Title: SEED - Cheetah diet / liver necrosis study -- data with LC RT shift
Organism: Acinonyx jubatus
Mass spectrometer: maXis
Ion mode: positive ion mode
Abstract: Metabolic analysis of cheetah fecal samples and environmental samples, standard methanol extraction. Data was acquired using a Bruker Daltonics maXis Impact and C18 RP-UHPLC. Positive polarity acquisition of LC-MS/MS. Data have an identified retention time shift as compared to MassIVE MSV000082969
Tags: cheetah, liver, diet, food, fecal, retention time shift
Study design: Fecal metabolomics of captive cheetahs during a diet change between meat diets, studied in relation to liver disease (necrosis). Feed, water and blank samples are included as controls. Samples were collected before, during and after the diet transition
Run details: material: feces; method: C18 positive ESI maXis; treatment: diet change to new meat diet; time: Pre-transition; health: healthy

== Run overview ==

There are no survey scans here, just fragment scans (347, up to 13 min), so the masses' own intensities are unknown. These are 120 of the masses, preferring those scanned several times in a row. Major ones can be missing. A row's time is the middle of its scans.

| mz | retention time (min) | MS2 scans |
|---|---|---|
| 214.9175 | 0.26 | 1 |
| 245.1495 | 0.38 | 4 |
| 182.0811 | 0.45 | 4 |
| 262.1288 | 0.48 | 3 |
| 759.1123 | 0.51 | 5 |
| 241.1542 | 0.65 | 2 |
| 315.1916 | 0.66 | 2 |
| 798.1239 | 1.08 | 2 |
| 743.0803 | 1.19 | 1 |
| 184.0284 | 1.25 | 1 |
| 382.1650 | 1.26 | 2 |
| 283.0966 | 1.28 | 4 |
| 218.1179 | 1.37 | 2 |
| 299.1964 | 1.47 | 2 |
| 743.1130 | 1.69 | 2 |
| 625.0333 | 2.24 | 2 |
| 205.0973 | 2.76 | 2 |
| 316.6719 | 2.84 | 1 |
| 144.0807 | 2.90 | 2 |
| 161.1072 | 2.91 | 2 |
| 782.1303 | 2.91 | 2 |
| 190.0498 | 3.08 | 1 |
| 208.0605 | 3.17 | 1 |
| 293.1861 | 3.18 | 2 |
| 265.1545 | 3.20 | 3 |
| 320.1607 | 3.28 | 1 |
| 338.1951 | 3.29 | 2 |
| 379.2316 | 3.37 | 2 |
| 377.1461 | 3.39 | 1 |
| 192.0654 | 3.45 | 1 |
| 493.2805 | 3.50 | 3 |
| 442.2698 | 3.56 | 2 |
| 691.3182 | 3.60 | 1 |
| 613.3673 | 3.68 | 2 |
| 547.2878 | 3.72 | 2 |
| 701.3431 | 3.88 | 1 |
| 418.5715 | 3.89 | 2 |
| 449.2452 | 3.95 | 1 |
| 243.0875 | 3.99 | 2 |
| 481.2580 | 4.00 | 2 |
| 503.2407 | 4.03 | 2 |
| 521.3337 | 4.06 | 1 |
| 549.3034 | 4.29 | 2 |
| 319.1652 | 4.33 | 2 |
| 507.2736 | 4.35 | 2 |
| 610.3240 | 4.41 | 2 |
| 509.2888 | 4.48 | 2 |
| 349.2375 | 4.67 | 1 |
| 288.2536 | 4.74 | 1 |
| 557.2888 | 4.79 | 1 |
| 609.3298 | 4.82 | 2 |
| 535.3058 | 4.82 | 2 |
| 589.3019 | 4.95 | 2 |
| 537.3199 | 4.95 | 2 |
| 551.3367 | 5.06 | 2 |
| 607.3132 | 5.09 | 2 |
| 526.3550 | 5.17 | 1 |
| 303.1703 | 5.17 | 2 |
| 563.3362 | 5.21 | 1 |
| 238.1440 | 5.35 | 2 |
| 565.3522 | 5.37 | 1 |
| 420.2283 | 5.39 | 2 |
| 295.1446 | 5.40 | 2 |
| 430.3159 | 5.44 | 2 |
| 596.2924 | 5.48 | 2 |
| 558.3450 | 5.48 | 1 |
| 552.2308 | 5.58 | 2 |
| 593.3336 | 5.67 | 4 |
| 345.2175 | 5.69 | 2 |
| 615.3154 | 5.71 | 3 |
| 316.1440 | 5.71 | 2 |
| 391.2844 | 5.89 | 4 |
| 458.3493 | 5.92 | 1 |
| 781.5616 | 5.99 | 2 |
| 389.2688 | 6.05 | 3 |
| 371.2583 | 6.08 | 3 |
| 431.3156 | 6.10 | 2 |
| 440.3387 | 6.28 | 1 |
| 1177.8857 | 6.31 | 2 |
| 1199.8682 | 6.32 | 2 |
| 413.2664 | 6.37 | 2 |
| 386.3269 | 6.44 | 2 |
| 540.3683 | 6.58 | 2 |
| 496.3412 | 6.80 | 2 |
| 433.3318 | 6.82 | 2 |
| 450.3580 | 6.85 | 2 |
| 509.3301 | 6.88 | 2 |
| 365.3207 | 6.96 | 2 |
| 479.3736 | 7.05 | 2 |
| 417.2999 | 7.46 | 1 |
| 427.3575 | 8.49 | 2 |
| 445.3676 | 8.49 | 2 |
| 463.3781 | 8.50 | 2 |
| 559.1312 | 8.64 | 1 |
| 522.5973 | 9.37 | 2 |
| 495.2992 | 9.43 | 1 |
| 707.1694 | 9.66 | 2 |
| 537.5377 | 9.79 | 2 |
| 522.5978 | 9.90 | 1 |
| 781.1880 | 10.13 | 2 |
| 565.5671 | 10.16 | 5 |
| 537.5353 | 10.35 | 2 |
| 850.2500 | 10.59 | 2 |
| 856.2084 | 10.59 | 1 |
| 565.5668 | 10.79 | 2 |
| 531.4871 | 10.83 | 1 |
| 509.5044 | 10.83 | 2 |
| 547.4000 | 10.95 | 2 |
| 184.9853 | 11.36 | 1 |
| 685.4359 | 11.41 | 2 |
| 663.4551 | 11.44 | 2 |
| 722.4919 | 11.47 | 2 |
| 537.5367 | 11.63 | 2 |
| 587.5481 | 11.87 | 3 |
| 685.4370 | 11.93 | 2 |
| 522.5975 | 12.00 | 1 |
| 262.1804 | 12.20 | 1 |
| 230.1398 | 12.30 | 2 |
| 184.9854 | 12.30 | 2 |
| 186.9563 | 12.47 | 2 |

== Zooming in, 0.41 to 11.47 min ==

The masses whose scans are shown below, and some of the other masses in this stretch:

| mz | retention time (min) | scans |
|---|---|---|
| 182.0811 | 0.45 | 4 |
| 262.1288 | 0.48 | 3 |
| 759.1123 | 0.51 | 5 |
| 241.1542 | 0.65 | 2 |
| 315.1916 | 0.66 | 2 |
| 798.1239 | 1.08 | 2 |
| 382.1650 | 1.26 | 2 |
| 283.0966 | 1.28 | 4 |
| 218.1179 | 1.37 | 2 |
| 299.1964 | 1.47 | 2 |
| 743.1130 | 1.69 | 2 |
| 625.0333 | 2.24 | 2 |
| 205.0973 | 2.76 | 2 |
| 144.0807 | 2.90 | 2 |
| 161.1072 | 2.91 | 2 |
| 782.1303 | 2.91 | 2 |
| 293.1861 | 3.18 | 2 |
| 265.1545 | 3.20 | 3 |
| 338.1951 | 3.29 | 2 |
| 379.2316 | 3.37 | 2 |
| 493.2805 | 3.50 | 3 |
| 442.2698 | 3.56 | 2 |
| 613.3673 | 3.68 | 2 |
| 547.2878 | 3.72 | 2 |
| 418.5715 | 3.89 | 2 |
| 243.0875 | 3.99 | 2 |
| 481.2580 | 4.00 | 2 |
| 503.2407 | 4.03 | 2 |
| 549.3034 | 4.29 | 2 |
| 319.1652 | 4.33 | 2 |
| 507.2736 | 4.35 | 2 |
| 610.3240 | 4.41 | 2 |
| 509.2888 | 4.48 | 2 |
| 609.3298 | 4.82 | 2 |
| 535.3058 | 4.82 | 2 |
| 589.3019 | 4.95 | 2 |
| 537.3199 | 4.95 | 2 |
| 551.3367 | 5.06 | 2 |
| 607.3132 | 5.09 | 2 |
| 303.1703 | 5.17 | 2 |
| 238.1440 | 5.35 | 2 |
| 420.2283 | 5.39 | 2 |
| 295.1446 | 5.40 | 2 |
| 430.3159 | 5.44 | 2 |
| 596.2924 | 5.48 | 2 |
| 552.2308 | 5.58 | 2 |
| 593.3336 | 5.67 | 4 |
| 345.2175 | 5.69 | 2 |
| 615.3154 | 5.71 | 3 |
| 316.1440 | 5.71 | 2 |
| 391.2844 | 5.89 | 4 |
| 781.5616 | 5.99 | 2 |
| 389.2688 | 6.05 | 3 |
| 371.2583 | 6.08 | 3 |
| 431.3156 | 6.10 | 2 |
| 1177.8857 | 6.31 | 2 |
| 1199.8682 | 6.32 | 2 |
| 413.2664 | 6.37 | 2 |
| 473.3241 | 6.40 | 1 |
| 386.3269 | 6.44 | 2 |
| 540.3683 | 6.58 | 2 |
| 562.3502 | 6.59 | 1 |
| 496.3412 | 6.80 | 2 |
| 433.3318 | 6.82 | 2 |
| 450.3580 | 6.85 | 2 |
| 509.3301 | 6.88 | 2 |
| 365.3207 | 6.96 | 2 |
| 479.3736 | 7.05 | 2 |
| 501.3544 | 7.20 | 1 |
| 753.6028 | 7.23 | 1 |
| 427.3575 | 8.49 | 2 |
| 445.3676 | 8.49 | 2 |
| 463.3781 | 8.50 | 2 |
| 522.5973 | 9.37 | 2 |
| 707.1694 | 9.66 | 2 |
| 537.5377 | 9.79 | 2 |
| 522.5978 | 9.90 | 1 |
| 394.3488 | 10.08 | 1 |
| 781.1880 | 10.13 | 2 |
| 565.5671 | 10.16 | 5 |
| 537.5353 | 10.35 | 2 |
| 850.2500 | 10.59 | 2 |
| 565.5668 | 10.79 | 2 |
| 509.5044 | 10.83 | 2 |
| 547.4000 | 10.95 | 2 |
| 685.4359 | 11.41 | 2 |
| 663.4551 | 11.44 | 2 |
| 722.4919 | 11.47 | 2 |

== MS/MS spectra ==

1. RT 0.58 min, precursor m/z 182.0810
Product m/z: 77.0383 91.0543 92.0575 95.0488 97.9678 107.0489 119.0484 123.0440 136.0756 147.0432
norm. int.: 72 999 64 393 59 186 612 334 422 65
Level 2: Tyrosine | C9H11NO3 | [M+H]+ | NC(Cc1ccc(O)cc1)C(=O)O.
Annotated peaks:
  m/z 147.0432 C9H7O2+ loss of H2O + NH3
  m/z 136.0756 C8H10NO+ tyrosine immonium
  m/z 123.0440 C7H7O2+ loss of C2H5NO
  m/z 119.0484 C8H7O+ loss of CH5NO2
  m/z 107.0489 C7H7O+ hydroxybenzyl
  m/z 95.0488 C6H7O+ (*c1ccc(O)cc1)
  m/z 91.0543 C7H7+ benzyl/tropylium
  m/z 77.0383 C6H5+ phenyl

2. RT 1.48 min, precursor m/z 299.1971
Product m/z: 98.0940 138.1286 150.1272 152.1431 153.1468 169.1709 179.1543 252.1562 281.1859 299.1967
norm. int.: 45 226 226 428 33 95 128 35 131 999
Likely formula C15H26N2O4 ([M+H]+, ion C15H27N2O4+). Class: Quinolizidines.
Annotated peaks:
  m/z 299.1967 C15H27N2O4+ precursor
  m/z 281.1859 C15H25N2O3+ loss of H2O
  m/z 179.1543 C11H19N2+
  m/z 152.1431 C10H18N+
  m/z 150.1272 C10H16N+
Ranked candidates for C15H26N2O4 [M+H]+:
  O=C(O)CCC(O)C(=O)NCC1CCCN2CCCCC12 (in silico), p=0.16
  O=C(CC(O)CO)C(=O)NCC1CCCN2CCCCC12 (in silico), p=0.03
  none of these, p=0.81

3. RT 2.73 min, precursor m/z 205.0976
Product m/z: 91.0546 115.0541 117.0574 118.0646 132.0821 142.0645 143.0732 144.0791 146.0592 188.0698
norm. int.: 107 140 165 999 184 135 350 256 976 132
[M+H]+ of Tryptophan (C11H12N2O2); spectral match. NC(Cc1c[nH]c2ccccc12)C(=O)O. (Organoheterocyclic compounds / Indoles and derivatives).
Annotated peaks:
  m/z 188.0698 C11H10NO2+ loss of NH3
  m/z 146.0592 C9H8NO+ loss of C2H5NO
  m/z 143.0732 C10H9N+•
  m/z 142.0645 C10H8N+ loss of CH5NO2
  m/z 118.0646 C8H8N+ (*c1c[nH]c2ccccc12)
  m/z 117.0574 C8H7N+•
  m/z 115.0541 C9H7+ loss of C2H6N2O2
  m/z 91.0546 C7H7+

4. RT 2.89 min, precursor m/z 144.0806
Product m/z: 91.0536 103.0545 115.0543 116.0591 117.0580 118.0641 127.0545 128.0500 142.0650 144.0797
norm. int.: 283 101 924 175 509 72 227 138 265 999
Composition C10H10N+; not identified further. Class: Indoles and derivatives.
Annotated peaks:
  m/z 144.0797 C10H10N+ precursor
  m/z 128.0500 C9H6N+ loss of CH4
  m/z 127.0545 C10H7+ loss of NH3
  m/z 117.0580 C8H7N+•
  m/z 115.0543 C9H7+ loss of CH3N
  m/z 103.0545 C8H7+ loss of C2H3N
  m/z 91.0536 C7H7+ loss of C3H3N

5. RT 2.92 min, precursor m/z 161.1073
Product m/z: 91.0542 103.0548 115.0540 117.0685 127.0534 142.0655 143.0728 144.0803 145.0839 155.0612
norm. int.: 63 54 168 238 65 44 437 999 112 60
[M+H]+ of C10H12N2, probably Tryptamine, NCCc1c[nH]c2ccccc12. Class: Indoles and derivatives.
Annotated peaks:
  m/z 144.0803 C10H10N+ loss of NH3
  m/z 143.0728 C10H9N+•
  m/z 115.0540 C9H7+ loss of CH6N2
  m/z 103.0548 C8H7+ loss of C2H6N2
  m/z 91.0542 C7H7+ loss of C3H6N2
Ranked candidates for C10H12N2 [M+H]+:
  Tryptamine, NCCc1c[nH]c2ccccc12, p=0.83
  none of these, p=0.17

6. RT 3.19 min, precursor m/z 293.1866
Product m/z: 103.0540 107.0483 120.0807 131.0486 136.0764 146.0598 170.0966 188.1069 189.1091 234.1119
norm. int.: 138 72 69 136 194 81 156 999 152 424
Likely formula C16H25N2O3 ([M]+, ion C16H25N2O3+).
Annotated peaks:
  m/z 234.1119 C13H16NO3+ loss of C3H9N
  m/z 188.1069 C12H14NO+
  m/z 146.0598 C9H8NO+
  m/z 136.0764 C8H10NO+
  m/z 131.0486 C9H7O+
  m/z 120.0807 C8H10N+
  m/z 107.0483 C7H7O+
  m/z 103.0540 C8H7+
Ranked candidates for C16H25N2O3 [M]+:
  C[N+](C)(C)CCCC(=O)NC(Cc1ccccc1)C(=O)O (in silico), p=0.22
  none of these, p=0.78

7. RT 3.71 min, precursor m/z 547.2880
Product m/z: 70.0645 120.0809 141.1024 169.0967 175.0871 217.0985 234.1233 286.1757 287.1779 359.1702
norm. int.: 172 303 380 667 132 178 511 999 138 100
Likely formula C26H38N6O7 ([M+H]+, ion C26H39N6O7+). Class: Polypeptides.
Annotated peaks:
  m/z 359.1702 C18H23N4O4+
  m/z 286.1757 C13H24N3O4+
  m/z 234.1233 C12H16N3O2+
  m/z 175.0871 C10H11N2O+
  m/z 169.0967 C8H13N2O2+
  m/z 141.1024 C7H13N2O+
  m/z 120.0809 C8H10N+
  m/z 70.0645 C4H8N+
Ranked candidates for C26H38N6O7 [M+H]+:
  CC(NC(=O)C1CCCN1C(=O)C(Cc1ccccc1)NC(=O)C(N)CC(N)=O)C(=O)NC(C(=O)O)C(C)C (in silico), p=0.23
  none of these, p=0.77

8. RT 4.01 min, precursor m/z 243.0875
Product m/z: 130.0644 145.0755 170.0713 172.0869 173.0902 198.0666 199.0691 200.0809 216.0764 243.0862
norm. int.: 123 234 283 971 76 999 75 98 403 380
C12H10N4O2, seen as [M+H]+. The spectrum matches lumichrome, Cc1cc2nc3[nH]c(=O)[nH]c(=O)c3nc2cc1C (MSI level 2). Belongs to Organoheterocyclic compounds / Pteridines and derivatives.
Annotated peaks:
  m/z 243.0862 C12H11N4O2+ precursor
  m/z 216.0764 C11H10N3O2+ loss of HCN
  m/z 200.0809 C11H10N3O+ loss of HNCO
  m/z 198.0666 C11H8N3O+ loss of CH3NO
  m/z 172.0869 C10H10N3+ loss of C2HNO2
  m/z 170.0713 C10H8N3+ loss of C2H3NO2
  m/z 145.0755 C9H9N2+ loss of C3H2N2O2
  m/z 130.0644 C9H8N+

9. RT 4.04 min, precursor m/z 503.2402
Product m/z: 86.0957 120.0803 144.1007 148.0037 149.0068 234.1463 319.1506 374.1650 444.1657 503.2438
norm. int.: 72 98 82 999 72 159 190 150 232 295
Likely formula C21H40N2O8S ([M+Na]+, ion C21H40N2NaO8S+). Class: Fatty Acyls.
Annotated peaks:
  m/z 503.2438 C21H40N2NaO8S+ precursor
  m/z 444.1657 C18H31NNaO8S+ loss of C3H9N
  m/z 234.1463 C12H21NNaO2+
  m/z 120.0803 C8H10N+
  m/z 86.0957 C5H12N+
Ranked candidates for C21H40N2O8S [M+Na]+:
  C[N+](C)(C)CC(CC(=O)[O-])OC(=O)CCCCCCCCCCC(=O)NCCS(=O)(=O)O (in silico), p=0.22
  none of these, p=0.78

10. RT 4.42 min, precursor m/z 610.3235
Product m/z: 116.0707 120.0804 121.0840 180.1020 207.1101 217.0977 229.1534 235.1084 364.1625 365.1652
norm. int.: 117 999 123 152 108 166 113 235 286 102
Likely formula C32H43N5O7 ([M+H]+, ion C32H44N5O7+). Class: Polypeptides.
Annotated peaks:
  m/z 364.1625 C18H24N2O6+•
  m/z 235.1084 C12H15N2O3+
  m/z 217.0977 C12H13N2O2+
  m/z 180.1020 C10H14NO2+
  m/z 120.0804 C8H10N+
  m/z 116.0707 C5H10NO2+
Ranked candidates for C32H43N5O7 [M+H]+:
  CC(C)CC(NC(=O)C(Cc1ccccc1)NC(=O)C(CO)NC(=O)C(N)Cc1ccccc1)C(=O)N1CCCC1C(=O)O (in silico), p=0.14
  CCC(C)C(NC(=O)C(Cc1ccccc1)NC(=O)C(CO)NC(=O)C(N)Cc1ccccc1)C(=O)N1CCCC1C(=O)O (in silico), p=0.10
  none of these, p=0.76

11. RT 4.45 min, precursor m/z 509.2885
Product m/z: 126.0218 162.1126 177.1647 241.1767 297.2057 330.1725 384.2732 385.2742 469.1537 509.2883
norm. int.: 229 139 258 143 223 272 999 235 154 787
Likely formula C23H44N2O8S ([M+H]+, ion C23H45N2O8S+). Class: Fatty Acyls.
Annotated peaks:
  m/z 509.2883 C23H45N2O8S+ precursor
  m/z 384.2732 C21H38NO5+
  m/z 330.1725 C16H28NO4S+
  m/z 297.2057 C17H29O4+
  m/z 162.1126 C7H16NO3+
  m/z 126.0218 C2H8NO3S+
Ranked candidates for C23H44N2O8S [M+H]+:
  C[N+](C)(C)CC(CC(=O)[O-])OC(=O)CCCCCCCCCCCCC(=O)NCCS(=O)(=O)O (in silico), p=0.22
  none of these, p=0.78

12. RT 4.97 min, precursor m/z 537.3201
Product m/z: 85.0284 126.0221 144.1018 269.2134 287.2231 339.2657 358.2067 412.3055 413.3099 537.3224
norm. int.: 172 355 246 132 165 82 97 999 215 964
Likely formula C25H48N2O8S ([M+H]+, ion C25H49N2O8S+). Class: Fatty Acyls.
Annotated peaks:
  m/z 537.3224 C25H49N2O8S+ precursor
  m/z 412.3055 C23H42NO5+
  m/z 287.2231 C19H29NO+•
  m/z 269.2134 C19H27N+•
  m/z 144.1018 C7H14NO2+
  m/z 126.0221 C2H8NO3S+
  m/z 85.0284 C4H5O2+
Ranked candidates for C25H48N2O8S [M+H]+:
  C[N+](C)(C)CC(CC(=O)[O-])OC(=O)CCCCCCCCCCCCCCC(=O)NCCS(=O)(=O)O (in silico), p=0.22
  none of these, p=0.78

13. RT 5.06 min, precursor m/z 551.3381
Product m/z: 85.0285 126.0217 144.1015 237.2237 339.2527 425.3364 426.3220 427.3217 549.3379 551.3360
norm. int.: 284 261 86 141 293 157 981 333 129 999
Likely formula C26H50N2O8S ([M+H]+, ion C26H51N2O8S+). Class: Fatty Acyls.
Annotated peaks:
  m/z 551.3360 C26H51N2O8S+ precursor
  m/z 426.3220 C24H44NO5+
  m/z 425.3364 C24H45N2O4+
  m/z 339.2527 C20H35O4+
  m/z 144.1015 C7H14NO2+
  m/z 126.0217 C2H8NO3S+
  m/z 85.0285 C4H5O2+
Ranked candidates for C26H50N2O8S [M+H]+:
  C[N+](C)(C)CC(CC(=O)[O-])OC(=O)CCCCCCCCCCCCCCCC(=O)NCCS(=O)(=O)O (in silico), p=0.20
  none of these, p=0.80

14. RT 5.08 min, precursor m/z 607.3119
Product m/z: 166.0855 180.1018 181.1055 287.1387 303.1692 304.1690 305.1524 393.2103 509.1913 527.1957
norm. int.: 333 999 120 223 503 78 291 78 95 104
Likely formula C33H42N4O7 ([M+H]+, ion C33H43N4O7+). Class: Tetrapyrroles and derivatives.
Annotated peaks:
  m/z 305.1524 C21H21O2+
  m/z 304.1690 C21H22NO+
  m/z 303.1692 C17H23N2O3+
  m/z 287.1387 C16H19N2O3+
  m/z 180.1018 C10H14NO2+
  m/z 166.0855 C9H12NO2+

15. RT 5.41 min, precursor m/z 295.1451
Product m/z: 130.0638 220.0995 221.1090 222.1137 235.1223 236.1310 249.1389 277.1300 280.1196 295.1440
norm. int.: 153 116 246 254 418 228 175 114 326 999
Composition C18H19N2O2+; not identified further. Class: Indoles and derivatives.
Annotated peaks:
  m/z 295.1440 C18H19N2O2+ precursor
  m/z 280.1196 C17H16N2O2+•
  m/z 249.1389 C17H17N2+ loss of CH2O2
  m/z 236.1310 C16H16N2+•
  m/z 235.1223 C16H15N2+ loss of C2H4O2
  m/z 220.0995 C15H12N2+•

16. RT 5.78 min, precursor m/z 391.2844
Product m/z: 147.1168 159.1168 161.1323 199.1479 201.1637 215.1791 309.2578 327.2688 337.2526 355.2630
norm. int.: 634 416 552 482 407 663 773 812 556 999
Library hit: 12-Ketolithocholic acid; C24H38O4; [M+H]+; CC(CCC(=O)O)C1CCC2C3CCC4CC(O)CCC4(C)C3CC(=O)C12C.
Annotated peaks:
  m/z 355.2630 C24H35O2+ loss of 2 H2O
  m/z 337.2526 C24H33O+ loss of 3 H2O
  m/z 327.2688 C23H35O+ loss of CH2O2 + H2O
  m/z 309.2578 C23H33+
  m/z 215.1791 C16H23+
  m/z 201.1637 C15H21+
  m/z 199.1479 C15H19+
  m/z 161.1323 C12H17+
  m/z 159.1168 C12H15+
  m/z 147.1168 C11H15+

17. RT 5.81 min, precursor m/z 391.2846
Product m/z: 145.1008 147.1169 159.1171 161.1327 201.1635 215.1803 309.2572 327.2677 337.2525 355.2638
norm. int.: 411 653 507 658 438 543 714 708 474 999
12-Ketolithocholic acid, C24H38O4, [M+H]+, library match (level 2). SMILES CC(CCC(=O)O)C1CCC2C3CCC4CC(O)CCC4(C)C3CC(=O)C12C.
Annotated peaks:
  m/z 355.2638 C24H35O2+ loss of 2 H2O
  m/z 337.2525 C24H33O+ loss of 3 H2O
  m/z 327.2677 C23H35O+ loss of CH2O2 + H2O
  m/z 309.2572 C23H33+
  m/z 201.1635 C15H21+
  m/z 161.1327 C12H17+
  m/z 159.1171 C12H15+
  m/z 147.1169 C11H15+
  m/z 145.1008 C11H13+

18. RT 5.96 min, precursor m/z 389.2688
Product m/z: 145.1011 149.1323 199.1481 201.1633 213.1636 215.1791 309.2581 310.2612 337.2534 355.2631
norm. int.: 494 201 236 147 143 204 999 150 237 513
Composition C24H37O4+; not identified further. Class: Steroids and steroid derivatives.
Annotated peaks:
  m/z 309.2581 C23H33+ loss of CH4O4
  m/z 215.1791 C16H23+
  m/z 213.1636 C16H21+
  m/z 201.1633 C15H21+
  m/z 199.1481 C15H19+
  m/z 149.1323 C11H17+
  m/z 145.1011 C11H13+

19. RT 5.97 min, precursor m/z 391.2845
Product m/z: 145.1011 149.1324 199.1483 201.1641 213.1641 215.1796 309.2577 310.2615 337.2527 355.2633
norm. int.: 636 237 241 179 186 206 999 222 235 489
Neutral formula C24H38O4 ([M+H]+); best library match 12-Ketolithocholic acid, SMILES C(C)(CCC(=O)O)C1CCC2C3CCC4CC(O)CCC4(C)C3CC(=O)C12C.
Annotated peaks:
  m/z 355.2633 C24H35O2+ loss of 2 H2O
  m/z 337.2527 C24H33O+ loss of 3 H2O
  m/z 309.2577 C23H33+
  m/z 215.1796 C16H23+
  m/z 213.1641 C16H21+
  m/z 201.1641 C15H21+
  m/z 199.1483 C15H19+
  m/z 149.1324 C11H17+
  m/z 145.1011 C11H13+

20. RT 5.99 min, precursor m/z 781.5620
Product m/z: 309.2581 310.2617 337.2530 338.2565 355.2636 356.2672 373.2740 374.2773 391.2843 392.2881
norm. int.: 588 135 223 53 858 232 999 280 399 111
Composition C48H77O8+; not identified further.
Annotated peaks:
  m/z 391.2843 C24H39O4+
  m/z 373.2740 C24H37O3+
  m/z 355.2636 C24H35O2+
  m/z 337.2530 C24H33O+
  m/z 309.2581 C23H33+

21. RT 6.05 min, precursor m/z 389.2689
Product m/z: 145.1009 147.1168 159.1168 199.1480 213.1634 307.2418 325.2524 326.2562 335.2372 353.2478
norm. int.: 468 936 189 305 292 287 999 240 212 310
Composition C24H37O4+; not identified further. Class: Steroids and steroid derivatives.
Annotated peaks:
  m/z 353.2478 C24H33O2+ loss of 2 H2O
  m/z 335.2372 C24H31O+ loss of 3 H2O
  m/z 325.2524 C23H33O+ loss of CH2O2 + H2O
  m/z 307.2418 C23H31+
  m/z 213.1634 C16H21+
  m/z 199.1480 C15H19+
  m/z 159.1168 C12H15+
  m/z 147.1168 C11H15+
  m/z 145.1009 C11H13+

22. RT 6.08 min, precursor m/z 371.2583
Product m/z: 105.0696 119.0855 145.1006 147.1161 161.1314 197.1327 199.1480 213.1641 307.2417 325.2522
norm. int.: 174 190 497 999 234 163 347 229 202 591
Composition C24H35O3+; not identified further. Class: Steroids and steroid derivatives.
Annotated peaks:
  m/z 325.2522 C23H33O+ loss of CH2O2
  m/z 307.2417 C23H31+ loss of CH2O2 + H2O
  m/z 213.1641 C16H21+
  m/z 199.1480 C15H19+
  m/z 197.1327 C15H17+
  m/z 161.1314 C12H17+
  m/z 147.1161 C11H15+
  m/z 145.1006 C11H13+
  m/z 119.0855 C9H11+
  m/z 105.0696 C8H9+

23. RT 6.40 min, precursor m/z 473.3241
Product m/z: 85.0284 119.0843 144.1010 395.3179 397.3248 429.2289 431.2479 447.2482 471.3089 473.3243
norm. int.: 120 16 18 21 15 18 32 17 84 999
Composition C27H46NaO5+; not identified further. This scan alone may not settle the call.

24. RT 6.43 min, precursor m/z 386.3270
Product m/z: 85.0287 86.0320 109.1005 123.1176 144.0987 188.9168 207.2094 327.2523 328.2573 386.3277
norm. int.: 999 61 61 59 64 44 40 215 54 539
Tentative composition C22H44NO4+. This scan alone may not settle the call.
Annotated peaks:
  m/z 386.3277 C22H44NO4+ precursor
  m/z 327.2523 C19H35O4+ loss of C3H9N
  m/z 123.1176 C9H15+
  m/z 109.1005 C8H13+
  m/z 85.0287 C4H5O2+

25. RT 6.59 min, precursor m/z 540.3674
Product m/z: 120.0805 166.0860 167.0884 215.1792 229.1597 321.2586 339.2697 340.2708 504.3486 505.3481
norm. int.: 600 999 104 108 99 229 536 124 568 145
[M+H]+, C33H49NO5, CC(CCC(=O)NC(Cc1ccccc1)C(=O)O)C1CCC2C3CCC4CC(O)CCC4(C)C3CC(O)C12C, Phe-DCA [level 2] Could also be Phenylalanine conjugated chenodeoxycholic acid (CC(CCC(=O)NC(Cc1ccccc1)C(=O)O)C1CCC2C3C(O)CC4CC(O)CCC4(C)C3CCC12C).
Annotated peaks:
  m/z 215.1792 C16H23+
  m/z 166.0860 C9H12NO2+
  m/z 120.0805 C8H10N+

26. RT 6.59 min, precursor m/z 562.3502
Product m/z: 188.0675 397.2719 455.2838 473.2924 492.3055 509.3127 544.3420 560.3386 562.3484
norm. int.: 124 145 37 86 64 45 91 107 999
Comes out with scan 25, and the two masses fit one molecule, C33H49NO5, as [M+H]+ there and [M+Na]+ here. From this scan alone: Phenylalanine conjugated chenodeoxycholic acid, CC(CCC(=O)NC(Cc1ccccc1)C(=O)O)C1CCC2C3C(O)CC4CC(O)CCC4(C)C3CCC12C or a close isomer (C33H49NO5, [M+Na]+).

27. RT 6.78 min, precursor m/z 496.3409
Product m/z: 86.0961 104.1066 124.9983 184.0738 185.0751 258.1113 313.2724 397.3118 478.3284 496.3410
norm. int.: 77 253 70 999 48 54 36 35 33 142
lysophosphatidylcholine; LPC 16:0; C24H50NO7P; [M+H]+.
Annotated peaks:
  m/z 496.3410 C24H51NO7P+ precursor
  m/z 184.0738 C5H15NO4P+
  m/z 104.1066 C5H14NO+
  m/z 86.0961 C5H12N+

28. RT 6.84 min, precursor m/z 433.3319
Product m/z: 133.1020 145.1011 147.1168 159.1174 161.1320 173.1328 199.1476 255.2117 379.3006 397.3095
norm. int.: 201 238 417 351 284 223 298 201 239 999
Composition C27H45O4+; not identified further. Class: Steroids and steroid derivatives.
Annotated peaks:
  m/z 397.3095 C27H41O2+ loss of 2 H2O
  m/z 199.1476 C15H19+
  m/z 173.1328 C13H17+
  m/z 161.1320 C12H17+
  m/z 159.1174 C12H15+
  m/z 147.1168 C11H15+
  m/z 145.1011 C11H13+
Ranked candidates:
  3beta,4beta-dihydroxycholest-5-en-26-oate, CC(CCCC(C)C1CCC2C3CC=C4C(O)C(O)CCC4(C)C3CCC12C)C(=O)O as [M+H]+, p=0.09
  3beta,7alpha-Dihydroxy-5-cholestenoate, CC(CCCC(C)C1CCC2C3C(O)C=C4CC(O)CCC4(C)C3CCC12C)C(=O)O as [M+H]+, p=0.08
  CC(CCCC(C)C1CC(O)C2C3C(O)CC4CC(O)CCC4(C)C3CCC12C)C(=O)O as [M+H-H2O]+, p=0.04
  none of these, p=0.79

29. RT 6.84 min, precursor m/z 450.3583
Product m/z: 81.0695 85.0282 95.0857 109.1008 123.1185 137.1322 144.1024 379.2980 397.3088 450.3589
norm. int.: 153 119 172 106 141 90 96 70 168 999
Tentative composition C27H48NO4+.
Annotated peaks:
  m/z 450.3589 C27H48NO4+ precursor
  m/z 397.3088 C27H41O2+ loss of 2 H2O + NH3
  m/z 379.2980 C27H39O+
  m/z 144.1024 C7H14NO2+
  m/z 137.1322 C10H17+
  m/z 109.1008 C8H13+
  m/z 95.0857 C7H11+
  m/z 85.0282 C4H5O2+
  m/z 81.0695 C6H9+

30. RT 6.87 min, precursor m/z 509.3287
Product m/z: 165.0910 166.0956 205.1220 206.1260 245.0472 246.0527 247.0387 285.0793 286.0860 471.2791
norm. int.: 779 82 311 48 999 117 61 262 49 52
Likely formula C29H48O5S ([M+H]+, ion C29H49O5S+).
Annotated peaks:
  m/z 285.0793 C13H17O5S+
  m/z 245.0472 C10H13O5S+
  m/z 205.1220 C13H17O2+
  m/z 165.0910 C10H13O2+
Ranked candidates for C29H48O5S [M+H]+:
  Cc1c(C)c2c(c(C)c1OS(=O)(=O)O)CCC(C)(C=CCC(C)CCCC(C)CCCC(C)C)O2 (in silico), p=0.10
  none of these, p=0.90

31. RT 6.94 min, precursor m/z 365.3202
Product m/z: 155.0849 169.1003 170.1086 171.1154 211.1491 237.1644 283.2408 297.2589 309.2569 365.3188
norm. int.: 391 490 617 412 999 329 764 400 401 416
Tentative composition C27H41+.
Annotated peaks:
  m/z 365.3188 C27H41+ precursor
  m/z 309.2569 C23H33+ loss of C4H8
  m/z 283.2408 C21H31+ loss of C6H10
  m/z 237.1644 C18H21+
  m/z 170.1086 C13H14+•
  m/z 169.1003 C13H13+
  m/z 155.0849 C12H11+
Ranked candidates:
  Cc1cc2c(c3c1C(C(C)CCCC(C)C)CC3)CCC1CC(O)CCC21C as [M+H-H2O]+, p=0.09
  Cc1c2c(cc3c1CCC1(C)C3CCC1C(C)CCCC(C)C)C=CCC2 as [M+H]+, p=0.05
  none of these, p=0.86

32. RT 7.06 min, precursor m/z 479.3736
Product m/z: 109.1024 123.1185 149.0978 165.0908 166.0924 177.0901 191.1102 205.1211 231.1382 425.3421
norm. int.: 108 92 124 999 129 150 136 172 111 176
Composition C29H51O5+; not identified further. Another ion of the same compound would help confirm this.
Annotated peaks:
  m/z 425.3421 C29H45O2+ loss of 3 H2O
  m/z 231.1382 C15H19O2+
  m/z 205.1211 C13H17O2+
  m/z 177.0901 C11H13O2+
  m/z 165.0908 C10H13O2+

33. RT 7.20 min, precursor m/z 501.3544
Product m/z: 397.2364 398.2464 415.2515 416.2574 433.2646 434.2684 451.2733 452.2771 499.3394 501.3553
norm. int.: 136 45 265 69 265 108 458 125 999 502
Composition C29H50NaO5+; not identified further. Another ion of the same compound would help confirm this.

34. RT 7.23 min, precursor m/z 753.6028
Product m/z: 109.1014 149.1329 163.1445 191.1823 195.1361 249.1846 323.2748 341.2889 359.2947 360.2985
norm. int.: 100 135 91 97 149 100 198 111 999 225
Tentative composition C48H81O6+. Another ion of the same compound would help confirm this.
Annotated peaks:
  m/z 359.2947 C24H39O2+
  m/z 249.1846 C16H25O2+
  m/z 149.1329 C11H17+
  m/z 109.1014 C8H13+

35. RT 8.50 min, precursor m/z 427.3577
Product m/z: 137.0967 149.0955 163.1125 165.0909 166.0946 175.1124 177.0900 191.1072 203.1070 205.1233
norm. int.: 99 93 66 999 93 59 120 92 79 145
Composition C29H47O2+; not identified further.
Annotated peaks:
  m/z 203.1070 C13H15O2+
  m/z 191.1072 C12H15O2+
  m/z 177.0900 C11H13O2+
  m/z 175.1124 C12H15O+
  m/z 165.0909 C10H13O2+
  m/z 149.0955 C10H13O+
  m/z 137.0967 C9H13O+
Ranked candidates for C29H46O2 [M+H]+:
  CC(C)=CCCC(C)=CCCC(C)CCCC1(C)CCc2c(C)c(O)c(C)c(C)c2O1, p=0.48
  none of these, p=0.52

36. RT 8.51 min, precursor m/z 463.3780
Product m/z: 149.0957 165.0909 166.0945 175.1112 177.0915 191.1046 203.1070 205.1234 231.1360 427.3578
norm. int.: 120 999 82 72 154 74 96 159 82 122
Likely formula C29H50O4 ([M+H]+, ion C29H51O4+). Class: Prenol lipids.
Annotated peaks:
  m/z 427.3578 C29H47O2+ loss of 2 H2O
  m/z 203.1070 C13H15O2+
  m/z 177.0915 C11H13O2+
  m/z 175.1112 C12H15O+
  m/z 165.0909 C10H13O2+
  m/z 149.0957 C10H13O+
Ranked candidates for C29H50O4 [M+H]+:
  Cc1c(C)c2c(c(C)c1O)CCC(C)(CCCC(C)CCCC(C)(O)CCCC(C)(C)O)O2, p=0.22
  Cc1c(C)c2c(c(C)c1O)CCC(C)(CCCC(C)CC(O)CC(C)CCCC(C)(C)O)O2, p=0.05
  CC1=C(C)C(=O)C(CCC(C)(O)CCCC(C)CCCC(C)CCCC(C)CO)=C(C)C1=O, p=0.04
  none of these, p=0.69

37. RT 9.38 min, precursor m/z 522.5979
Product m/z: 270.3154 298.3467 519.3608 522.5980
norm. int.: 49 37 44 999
Composition C36H76N+; not identified further. Class: Organonitrogen compounds.
Annotated peaks:
  m/z 522.5980 C36H76N+ precursor
  m/z 298.3467 C20H44N+
  m/z 270.3154 C18H40N+

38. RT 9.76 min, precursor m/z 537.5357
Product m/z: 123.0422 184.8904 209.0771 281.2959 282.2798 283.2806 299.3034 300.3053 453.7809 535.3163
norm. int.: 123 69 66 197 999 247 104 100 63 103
Tentatively N-[2-(hexadecanoylamino)ethyl]hexadecanamide, CCCCCCCCCCCCCCCC(=O)NCCNC(=O)CCCCCCCCCCCCCCC or a related isomer (C34H68N2O2, [M+H]+). Class: Fatty Acyls. This scan alone may not settle the call.
Annotated peaks:
  m/z 282.2798 C18H36NO+

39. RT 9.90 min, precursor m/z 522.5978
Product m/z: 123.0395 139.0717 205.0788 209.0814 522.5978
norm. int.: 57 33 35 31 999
Tentative composition C36H76N+.

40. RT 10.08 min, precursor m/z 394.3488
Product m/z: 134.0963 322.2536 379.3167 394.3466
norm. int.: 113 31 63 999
Likely formula C28H43N ([M+H]+, ion C28H44N+).
Annotated peaks:
  m/z 394.3466 C28H44N+ precursor
  m/z 322.2536 C23H32N+ loss of C5H12
  m/z 134.0963 C9H12N+
Ranked candidates for C28H43N [M+H]+:
  DODPA, CC(C)(C)CC(C)(C)c1ccc(Nc2ccc(C(C)(C)CC(C)(C)C)cc2)cc1, p=0.24
  CCC(C)CC(C)(C)c1ccc(Nc2ccc(C(C)(C)CC(C)(C)C)cc2)cc1, p=0.07
  none of these, p=0.69

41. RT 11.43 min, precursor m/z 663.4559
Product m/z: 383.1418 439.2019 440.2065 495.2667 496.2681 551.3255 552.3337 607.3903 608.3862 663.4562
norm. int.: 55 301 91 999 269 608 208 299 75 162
Putatively Tris(2,4-di-tert-butylphenyl)phosphate (C42H63O4P, [M+H]+): CC(C)(C)c1ccc(OP(=O)(Oc2ccc(C(C)(C)C)cc2C(C)(C)C)Oc2ccc(C(C)(C)C)cc2C(C)(C)C)c(C(C)(C)C)c1.
Annotated peaks:
  m/z 663.4562 C42H64O4P+ precursor
  m/z 607.3903 C38H56O4P+ loss of C4H8
  m/z 552.3337 C34H49O4P+•
  m/z 495.2667 C30H40O4P+
  m/z 439.2019 C26H32O4P+

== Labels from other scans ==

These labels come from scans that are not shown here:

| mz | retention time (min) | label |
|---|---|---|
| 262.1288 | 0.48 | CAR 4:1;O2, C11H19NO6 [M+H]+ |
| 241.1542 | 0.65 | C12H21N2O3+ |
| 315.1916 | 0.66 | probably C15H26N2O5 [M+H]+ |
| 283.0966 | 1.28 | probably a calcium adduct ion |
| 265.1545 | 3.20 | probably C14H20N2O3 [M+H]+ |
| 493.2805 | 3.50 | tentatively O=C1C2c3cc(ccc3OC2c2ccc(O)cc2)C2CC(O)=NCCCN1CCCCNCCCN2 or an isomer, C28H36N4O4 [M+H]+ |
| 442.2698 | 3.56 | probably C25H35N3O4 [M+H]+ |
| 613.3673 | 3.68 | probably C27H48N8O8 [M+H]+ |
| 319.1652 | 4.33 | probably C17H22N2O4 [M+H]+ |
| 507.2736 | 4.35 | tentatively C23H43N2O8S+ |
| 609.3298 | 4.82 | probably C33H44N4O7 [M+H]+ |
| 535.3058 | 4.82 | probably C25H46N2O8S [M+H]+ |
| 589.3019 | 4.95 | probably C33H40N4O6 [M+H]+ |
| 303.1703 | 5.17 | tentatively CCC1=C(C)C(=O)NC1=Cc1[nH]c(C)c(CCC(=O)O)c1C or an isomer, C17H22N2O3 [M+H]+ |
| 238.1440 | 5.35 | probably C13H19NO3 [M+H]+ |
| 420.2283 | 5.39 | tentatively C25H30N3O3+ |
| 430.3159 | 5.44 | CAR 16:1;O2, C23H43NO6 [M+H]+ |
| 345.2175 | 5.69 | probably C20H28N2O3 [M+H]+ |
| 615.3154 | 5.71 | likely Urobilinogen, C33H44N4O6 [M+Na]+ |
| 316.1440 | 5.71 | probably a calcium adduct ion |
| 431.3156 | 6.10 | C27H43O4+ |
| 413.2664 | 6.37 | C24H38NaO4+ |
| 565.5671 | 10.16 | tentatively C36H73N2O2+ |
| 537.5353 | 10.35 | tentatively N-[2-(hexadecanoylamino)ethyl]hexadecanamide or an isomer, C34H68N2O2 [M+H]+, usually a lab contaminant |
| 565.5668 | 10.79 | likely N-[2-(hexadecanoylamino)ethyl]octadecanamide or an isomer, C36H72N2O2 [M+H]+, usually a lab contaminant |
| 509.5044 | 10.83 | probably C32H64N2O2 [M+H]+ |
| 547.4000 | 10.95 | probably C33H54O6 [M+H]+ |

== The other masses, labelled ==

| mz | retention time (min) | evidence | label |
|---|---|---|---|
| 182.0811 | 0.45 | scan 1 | putatively Tyrosine, C9H11NO3 [M+H]+ |
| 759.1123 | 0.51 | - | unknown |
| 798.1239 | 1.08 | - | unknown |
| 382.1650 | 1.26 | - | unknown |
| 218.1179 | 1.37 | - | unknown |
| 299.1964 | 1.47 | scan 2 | probably C15H26N2O4 [M+H]+ |
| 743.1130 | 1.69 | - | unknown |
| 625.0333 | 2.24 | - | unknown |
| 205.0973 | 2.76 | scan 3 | putatively Tryptophan, C11H12N2O2 [M+H]+ |
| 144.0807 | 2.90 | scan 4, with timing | probably [M+H-NH3]+ of the molecule that gives 161.1072 (likely Tryptamine) |
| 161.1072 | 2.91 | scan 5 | likely Tryptamine, C10H12N2 [M+H]+ |
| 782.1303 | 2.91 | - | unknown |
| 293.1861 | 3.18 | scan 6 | probably C16H25N2O3 [M]+ |
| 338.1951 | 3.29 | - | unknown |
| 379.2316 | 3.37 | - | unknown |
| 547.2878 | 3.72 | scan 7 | probably C26H38N6O7 [M+H]+ |
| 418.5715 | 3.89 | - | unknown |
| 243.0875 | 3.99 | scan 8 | putatively lumichrome, C12H10N4O2 [M+H]+ |
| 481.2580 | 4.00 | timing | probably [M+H]+ of the molecule that gives 503.2407 (C21H40N2O8S) |
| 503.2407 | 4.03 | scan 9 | probably C21H40N2O8S [M+Na]+ |
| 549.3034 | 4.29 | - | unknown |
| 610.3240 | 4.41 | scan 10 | probably C32H43N5O7 [M+H]+ |
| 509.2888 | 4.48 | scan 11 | probably C23H44N2O8S [M+H]+ |
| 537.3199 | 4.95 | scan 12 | probably C25H48N2O8S [M+H]+ |
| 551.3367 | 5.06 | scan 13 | probably C26H50N2O8S [M+H]+ |
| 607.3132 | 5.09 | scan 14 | probably C33H42N4O7 [M+H]+ |
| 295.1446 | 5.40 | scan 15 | C18H19N2O2+ |
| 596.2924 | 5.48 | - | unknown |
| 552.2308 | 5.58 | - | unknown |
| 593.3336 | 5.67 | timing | probably [M+H]+ of the molecule that gives 615.3154 (likely Urobilinogen) |
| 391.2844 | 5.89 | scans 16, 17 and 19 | putatively 12-Ketolithocholic acid, C24H38O4 [M+H]+ |
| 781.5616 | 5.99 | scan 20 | C48H77O8+ |
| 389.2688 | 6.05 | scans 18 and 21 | C24H37O4+ |
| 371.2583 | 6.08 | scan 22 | C24H35O3+ |
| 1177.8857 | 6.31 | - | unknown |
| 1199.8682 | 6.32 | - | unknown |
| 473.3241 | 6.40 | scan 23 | probably C27H46NaO5+ |
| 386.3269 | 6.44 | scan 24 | tentatively C22H44NO4+ |
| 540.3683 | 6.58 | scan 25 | putatively Phe-DCA or an isomer, C33H49NO5 [M+H]+ |
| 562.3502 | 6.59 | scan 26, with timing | likely Phenylalanine conjugated chenodeoxycholic acid or an isomer, C33H49NO5 [M+Na]+, though it may just be [M+Na]+ of the molecule that gives 540.3683 (putatively Phe-DCA or an isomer) |
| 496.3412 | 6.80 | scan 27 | LPC 16:0, C24H50NO7P [M+H]+ |
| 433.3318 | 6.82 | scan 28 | C27H45O4+ |
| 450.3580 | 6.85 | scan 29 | tentatively C27H48NO4+ |
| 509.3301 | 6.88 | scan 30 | probably C29H48O5S [M+H]+ |
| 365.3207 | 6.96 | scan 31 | tentatively C27H41+ |
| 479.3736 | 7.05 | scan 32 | probably C29H51O5+ |
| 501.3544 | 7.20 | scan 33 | probably C29H50NaO5+ |
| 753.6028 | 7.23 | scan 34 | tentatively C48H81O6+ |
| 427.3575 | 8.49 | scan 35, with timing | probably [M+H-2H2O]+ of the molecule that gives 463.3781 (C29H50O4) |
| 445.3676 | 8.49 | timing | probably [M+H-H2O]+ of the molecule that gives 463.3781 (C29H50O4) |
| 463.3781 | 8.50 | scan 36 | probably C29H50O4 [M+H]+ |
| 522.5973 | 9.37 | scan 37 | C36H76N+ |
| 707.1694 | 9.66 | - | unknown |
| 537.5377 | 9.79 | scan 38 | tentatively N-[2-(hexadecanoylamino)ethyl]hexadecanamide or an isomer, C34H68N2O2 [M+H]+, usually a lab contaminant |
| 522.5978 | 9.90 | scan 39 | tentatively C36H76N+ |
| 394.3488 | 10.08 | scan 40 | probably C28H43N [M+H]+ |
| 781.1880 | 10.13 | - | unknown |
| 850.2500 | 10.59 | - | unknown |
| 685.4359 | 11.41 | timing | probably [M+Na]+ of the molecule that gives 663.4551 (putatively Tris(2,4-di-tert-butylphenyl)phosphate), usually a lab contaminant |
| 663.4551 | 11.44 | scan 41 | putatively Tris(2,4-di-tert-butylphenyl)phosphate, C42H63O4P [M+H]+, usually a lab contaminant |
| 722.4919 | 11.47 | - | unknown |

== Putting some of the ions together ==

- At 2.91 min, 2 masses probably come from one molecule, likely Tryptamine (C10H12N2): 161.1072 [M+H]+ and 144.0807 [M+H-NH3]+.
- At 4.03 min, 2 masses probably come from one molecule, C21H40N2O8S: 503.2407 [M+Na]+ and 481.2580 [M+H]+.
- At 5.71 min, 2 masses probably come from one molecule, likely Urobilinogen (C33H44N4O6): 615.3154 [M+Na]+ and 593.3336 [M+H]+.
- At 8.50 min, 3 masses probably come from one molecule, C29H50O4: 463.3781 [M+H]+, 445.3676 [M+H-H2O]+ and 427.3575 [M+H-2H2O]+.
- At 11.44 min, 2 masses probably come from one molecule, putatively Tris(2,4-di-tert-butylphenyl)phosphate (C42H63O4P), usually a lab contaminant: 663.4551 [M+H]+ and 685.4359 [M+Na]+.